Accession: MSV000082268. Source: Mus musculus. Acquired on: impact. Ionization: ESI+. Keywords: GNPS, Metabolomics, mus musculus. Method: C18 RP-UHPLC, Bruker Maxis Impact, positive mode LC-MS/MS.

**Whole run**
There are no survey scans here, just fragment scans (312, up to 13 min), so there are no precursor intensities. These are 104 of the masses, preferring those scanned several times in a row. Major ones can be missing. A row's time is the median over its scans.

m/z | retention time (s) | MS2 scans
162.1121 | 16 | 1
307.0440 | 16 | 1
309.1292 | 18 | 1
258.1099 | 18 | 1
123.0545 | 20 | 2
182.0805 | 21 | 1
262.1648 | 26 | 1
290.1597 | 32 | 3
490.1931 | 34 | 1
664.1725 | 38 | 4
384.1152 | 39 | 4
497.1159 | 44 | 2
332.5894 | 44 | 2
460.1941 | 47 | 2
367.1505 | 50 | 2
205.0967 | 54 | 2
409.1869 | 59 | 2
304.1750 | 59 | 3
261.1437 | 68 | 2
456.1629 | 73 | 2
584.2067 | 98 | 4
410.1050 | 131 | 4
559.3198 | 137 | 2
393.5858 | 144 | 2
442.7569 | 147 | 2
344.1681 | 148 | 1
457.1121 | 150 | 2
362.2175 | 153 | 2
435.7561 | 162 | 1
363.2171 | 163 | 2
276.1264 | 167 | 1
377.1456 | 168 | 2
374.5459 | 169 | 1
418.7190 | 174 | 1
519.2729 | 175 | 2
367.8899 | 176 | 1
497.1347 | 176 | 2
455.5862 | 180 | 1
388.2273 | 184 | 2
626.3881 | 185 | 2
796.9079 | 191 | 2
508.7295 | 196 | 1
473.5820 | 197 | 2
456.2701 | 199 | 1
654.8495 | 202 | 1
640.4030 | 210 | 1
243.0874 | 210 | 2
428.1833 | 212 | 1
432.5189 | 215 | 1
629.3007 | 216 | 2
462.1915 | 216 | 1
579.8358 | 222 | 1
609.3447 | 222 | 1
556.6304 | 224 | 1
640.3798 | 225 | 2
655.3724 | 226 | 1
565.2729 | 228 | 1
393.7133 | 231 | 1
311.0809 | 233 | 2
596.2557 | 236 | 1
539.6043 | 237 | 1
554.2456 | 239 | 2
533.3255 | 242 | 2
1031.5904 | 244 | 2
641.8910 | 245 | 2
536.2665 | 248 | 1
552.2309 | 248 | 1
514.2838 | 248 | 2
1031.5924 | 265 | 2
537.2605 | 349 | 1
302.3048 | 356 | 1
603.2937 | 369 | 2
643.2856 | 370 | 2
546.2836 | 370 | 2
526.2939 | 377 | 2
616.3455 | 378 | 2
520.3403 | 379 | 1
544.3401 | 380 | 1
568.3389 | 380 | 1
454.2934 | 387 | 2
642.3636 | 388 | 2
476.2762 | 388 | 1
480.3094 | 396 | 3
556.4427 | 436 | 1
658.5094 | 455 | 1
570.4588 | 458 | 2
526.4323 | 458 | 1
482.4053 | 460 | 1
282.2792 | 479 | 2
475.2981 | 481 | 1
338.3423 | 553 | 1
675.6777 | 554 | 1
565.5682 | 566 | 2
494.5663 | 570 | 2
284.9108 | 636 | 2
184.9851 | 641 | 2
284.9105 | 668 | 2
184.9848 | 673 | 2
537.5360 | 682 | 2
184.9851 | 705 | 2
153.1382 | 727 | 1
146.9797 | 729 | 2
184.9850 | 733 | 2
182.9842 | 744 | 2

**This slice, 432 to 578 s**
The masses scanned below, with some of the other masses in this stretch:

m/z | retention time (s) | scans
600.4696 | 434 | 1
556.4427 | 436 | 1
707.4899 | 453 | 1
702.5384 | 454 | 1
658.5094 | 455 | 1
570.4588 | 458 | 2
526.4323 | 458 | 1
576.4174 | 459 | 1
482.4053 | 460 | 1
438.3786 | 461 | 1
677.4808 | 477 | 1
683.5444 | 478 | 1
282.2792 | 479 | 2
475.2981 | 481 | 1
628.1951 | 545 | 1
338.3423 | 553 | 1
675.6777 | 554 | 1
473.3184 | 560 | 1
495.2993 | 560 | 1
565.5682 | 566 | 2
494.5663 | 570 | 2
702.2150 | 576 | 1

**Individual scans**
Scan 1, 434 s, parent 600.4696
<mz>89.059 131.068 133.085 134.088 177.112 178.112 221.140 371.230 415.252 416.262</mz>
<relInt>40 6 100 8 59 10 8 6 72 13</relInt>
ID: [M+NH4]+ of C30H62O10; probably Polidocanol, CCCCCCCCCCCCOCCOCCOCCOCCOCCOCCOCCOCCOCCO or a near isomer. Class: Organooxygen compounds.
Annotated peaks: 89.059 C4H9O2+ | 133.085 C6H13O3+ | 177.112 C8H17O4+ | 415.252 C18H39O10+

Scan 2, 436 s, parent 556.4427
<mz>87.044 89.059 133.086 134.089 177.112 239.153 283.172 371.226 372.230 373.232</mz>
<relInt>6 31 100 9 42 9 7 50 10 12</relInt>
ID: Tentatively Octaethylene glycol monododecyl ether, CCCCCCCCCCCCOCCOCCOCCOCCOCCOCCOCCOCCO or a related isomer (C28H58O9, [M+NH4]+).
Annotated peaks: 87.044 C4H7O2+ | 89.059 C4H9O2+ | 133.086 C6H13O3+ | 177.112 C8H17O4+ | 371.226 C16H35O9+

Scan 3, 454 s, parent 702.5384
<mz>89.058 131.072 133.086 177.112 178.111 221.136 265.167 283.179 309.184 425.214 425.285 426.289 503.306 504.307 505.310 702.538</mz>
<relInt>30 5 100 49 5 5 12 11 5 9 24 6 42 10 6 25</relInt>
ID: Best ion formula, uncertain: C35H76NO12+.
Structure candidates for C35H72O12 [M+NH4]+, most likely first: CCCCCCCCCCCCCOCCOCCOCCOCCOCCOCCOCCOCCOCCOCCOCCO, p=0.41 | none of these, p=0.59
Annotated peaks: 133.086 C6H13O3+ | 177.112 C8H17O4+ | 265.167 C15H23NO3+• | 309.184 C21H25O2+ | 503.306 C22H47O12+ | 702.538 precursor

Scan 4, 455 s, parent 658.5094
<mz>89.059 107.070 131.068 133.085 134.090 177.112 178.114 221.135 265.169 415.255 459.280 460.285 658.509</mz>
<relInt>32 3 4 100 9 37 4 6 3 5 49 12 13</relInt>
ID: Ion C33H72NO11+, likely [M+NH4]+ of C33H68O11; structure open.
Structure candidates for C33H68O11 [M+NH4]+, most likely first: CCCCCCCCCCCC(C)OCCOCCOCCOCCOCCOCCOCCOCCOCCOCCO, p=0.13 | C13-Alcohol-10-ethoxylate, CCCCCCCCCCCCCOCCOCCOCCOCCOCCOCCOCCOCCOCCOCCO, p=0.11 | none of these, p=0.76
Annotated peaks: 89.059 C4H9O2+ | 133.085 C6H13O3+ | 177.112 C8H17O4+ | 459.280 C20H43O11+ | 658.509 precursor

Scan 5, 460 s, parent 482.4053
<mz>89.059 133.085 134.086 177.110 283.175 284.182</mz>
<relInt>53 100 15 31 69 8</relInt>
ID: Ion C25H56NO7+, likely [M+NH4]+ of C25H52O7; structure open.
Structure candidates for C25H52O7 [M+NH4]+, most likely first: CCCCCCCCCCCCCOCCOCCOCCOCCOCCOCCO, p=0.27 | CCCCCCCCCCCC(C)OCCOCCOCCOCCOCCOCCO (in silico), p=0.08 | none of these, p=0.65
Annotated peaks: 283.175 C12H27O7+

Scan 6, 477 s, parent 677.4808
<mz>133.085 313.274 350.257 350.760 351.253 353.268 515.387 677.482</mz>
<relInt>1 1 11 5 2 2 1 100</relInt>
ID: Ion C34H70NaO11+, likely [M+Na]+ of C34H70O11; structure open. This ion alone may not settle the call.
Annotated peaks: 133.085 C6H13O3+ | 313.274 C19H37O3+ | 351.253 C21H35O4+ | 353.268 C21H37O4+ | 515.387 C27H56NaO7+ | 677.482 precursor

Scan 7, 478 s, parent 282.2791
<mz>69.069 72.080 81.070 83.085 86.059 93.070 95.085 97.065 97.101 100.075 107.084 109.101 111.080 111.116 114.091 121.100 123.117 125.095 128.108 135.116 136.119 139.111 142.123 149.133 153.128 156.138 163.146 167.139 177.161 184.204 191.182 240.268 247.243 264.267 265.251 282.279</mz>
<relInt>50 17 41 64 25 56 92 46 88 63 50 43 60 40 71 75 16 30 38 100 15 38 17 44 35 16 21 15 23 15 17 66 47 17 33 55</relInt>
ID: Tentatively the lipid FA 18:1 amide (C18H35NO, [M+H]+).
Annotated peaks: 69.069 C5H9+ | 72.080 C4H10N+ | 81.070 C6H9+ | 83.085 C6H11+ | 86.059 C4H8NO+ | 93.070 C7H9+ | 95.085 C7H11+ | 97.065 C6H9O+ | 97.101 C7H13+ | 100.075 C5H10NO+ | 107.084 C8H11+ | 109.101 C8H13+ | 111.080 C7H11O+ | 111.116 C8H15+ | 114.091 C6H12NO+ | 121.100 C9H13+ | 123.117 C9H15+ | 125.095 C8H13O+ | 135.116 C10H15+ | 139.111 C9H15O+ | 142.123 C8H16NO+ | 149.133 C11H17+ | 156.138 C9H18NO+ | 240.268 C16H34N+ | 264.267 C18H34N+ | 265.251 C18H33O+ | 282.279 precursor

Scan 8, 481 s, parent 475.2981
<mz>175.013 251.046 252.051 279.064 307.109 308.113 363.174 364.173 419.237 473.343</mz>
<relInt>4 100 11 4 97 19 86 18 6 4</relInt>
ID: Tentatively bis(2,4-ditert-butylphenyl) hydrogen phosphate, CC(C)(C)c1ccc(OP(=O)(O)Oc2ccc(C(C)(C)C)cc2C(C)(C)C)c(C(C)(C)C)c1 (C28H43O4P, [M+H]+). A better scan would help confirm this.
Structure candidates for C28H43O4P [M+H]+, most likely first: bis(2,4-ditert-butylphenyl) hydrogen phosphate, CC(C)(C)c1ccc(OP(=O)(O)Oc2ccc(C(C)(C)C)cc2C(C)(C)C)c(C(C)(C)C)c1, p=0.54 | none of these, p=0.46
Annotated peaks: 251.046 C12H12O4P+ | 307.109 C16H20O4P+

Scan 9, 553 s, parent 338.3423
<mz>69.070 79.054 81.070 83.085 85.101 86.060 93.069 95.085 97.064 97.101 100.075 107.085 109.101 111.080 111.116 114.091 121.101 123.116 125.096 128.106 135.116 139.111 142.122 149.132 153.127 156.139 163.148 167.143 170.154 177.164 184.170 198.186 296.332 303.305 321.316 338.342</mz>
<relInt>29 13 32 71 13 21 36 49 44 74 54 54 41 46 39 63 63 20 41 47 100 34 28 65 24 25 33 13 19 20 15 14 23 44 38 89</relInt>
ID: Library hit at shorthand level: FA 22:1 amide | C22H43NO | [M+H]+.
Annotated peaks: 69.070 C5H9+ | 81.070 C6H9+ | 83.085 C6H11+ | 85.101 C6H13+ | 86.060 C4H8NO+ | 93.069 C7H9+ | 95.085 C7H11+ | 97.064 C6H9O+ | 97.101 C7H13+ | 100.075 C5H10NO+ | 107.085 C8H11+ | 109.101 C8H13+ | 111.080 C7H11O+ | 111.116 C8H15+ | 114.091 C6H12NO+ | 121.101 C9H13+ | 123.116 C9H15+ | 125.096 C8H13O+ | 128.106 C7H14NO+ | 135.116 C10H15+ | 139.111 C9H15O+ | 142.122 C8H16NO+ | 149.132 C11H17+ | 153.127 C10H17O+ | 156.139 C9H18NO+ | 163.148 C12H19+ | 167.143 C11H19O+ | 170.154 C10H20NO+ | 184.170 C11H22NO+ | 338.342 precursor

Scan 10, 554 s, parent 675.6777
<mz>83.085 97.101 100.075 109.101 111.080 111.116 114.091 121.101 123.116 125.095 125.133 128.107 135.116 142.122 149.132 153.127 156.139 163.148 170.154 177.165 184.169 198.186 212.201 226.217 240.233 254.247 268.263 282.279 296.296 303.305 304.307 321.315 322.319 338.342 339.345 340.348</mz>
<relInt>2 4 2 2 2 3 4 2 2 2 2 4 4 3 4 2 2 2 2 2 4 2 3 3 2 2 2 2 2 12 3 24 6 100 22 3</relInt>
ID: Comes out with scan 9, and the two masses fit one molecule, C22H43NO, as [M+H]+ there and [2M+H]+ here. The ion is then C44H87N2O2+.

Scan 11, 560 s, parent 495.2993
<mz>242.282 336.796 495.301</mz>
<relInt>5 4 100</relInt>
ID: Best ion formula, uncertain: C33H39N2O2+. A better scan would help confirm this.

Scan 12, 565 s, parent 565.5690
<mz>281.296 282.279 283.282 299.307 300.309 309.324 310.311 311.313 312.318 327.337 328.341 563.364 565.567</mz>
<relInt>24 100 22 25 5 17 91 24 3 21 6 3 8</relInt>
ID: Best ion formula, uncertain: C36H73N2O2+. This spectrum alone may not be enough to confirm it.

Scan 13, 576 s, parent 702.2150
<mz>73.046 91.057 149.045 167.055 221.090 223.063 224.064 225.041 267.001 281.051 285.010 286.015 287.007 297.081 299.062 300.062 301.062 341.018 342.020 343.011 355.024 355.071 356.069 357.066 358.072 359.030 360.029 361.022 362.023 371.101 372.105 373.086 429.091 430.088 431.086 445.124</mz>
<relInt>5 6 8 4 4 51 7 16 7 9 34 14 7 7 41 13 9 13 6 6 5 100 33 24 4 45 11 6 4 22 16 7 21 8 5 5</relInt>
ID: Likely siloxane background ion.

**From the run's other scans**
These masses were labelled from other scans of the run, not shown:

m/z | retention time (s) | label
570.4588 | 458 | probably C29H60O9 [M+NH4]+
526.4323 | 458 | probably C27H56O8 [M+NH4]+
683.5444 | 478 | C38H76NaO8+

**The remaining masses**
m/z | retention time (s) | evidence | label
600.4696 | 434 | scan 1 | likely Polidocanol or an isomer, C30H62O10 [M+NH4]+, usually a lab contaminant
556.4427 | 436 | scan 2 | tentatively Octaethylene glycol monododecyl ether or an isomer, C28H58O9 [M+NH4]+, usually a lab contaminant
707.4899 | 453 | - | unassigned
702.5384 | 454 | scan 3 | tentatively C35H76NO12+
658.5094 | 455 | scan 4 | probably C33H68O11 [M+NH4]+
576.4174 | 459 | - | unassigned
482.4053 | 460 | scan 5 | probably C25H52O7 [M+NH4]+
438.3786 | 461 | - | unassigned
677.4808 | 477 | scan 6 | probably C34H70O11 [M+Na]+
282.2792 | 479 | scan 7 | tentatively FA 18:1 amide, C18H35NO [M+H]+, usually a lab contaminant
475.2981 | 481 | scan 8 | tentatively bis(2,4-ditert-butylphenyl) hydrogen phosphate, C28H43O4P [M+H]+, usually a lab contaminant
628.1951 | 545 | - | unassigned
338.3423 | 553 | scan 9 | putatively FA 22:1 amide, C22H43NO [M+H]+, usually a lab contaminant
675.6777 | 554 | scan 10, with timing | probably [2M+H]+ of the molecule that gives 338.3423 (putatively FA 22:1 amide), usually a lab contaminant
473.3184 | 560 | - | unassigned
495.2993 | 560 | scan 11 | tentatively C33H39N2O2+
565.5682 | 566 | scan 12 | tentatively C36H73N2O2+
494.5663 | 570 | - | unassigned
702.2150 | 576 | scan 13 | probably a siloxane background ion

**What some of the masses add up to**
- At 553 s, 2 masses probably come from one molecule, putatively FA 22:1 amide (C22H43NO), usually a lab contaminant: 338.3423 [M+H]+ and 675.6777 [2M+H]+.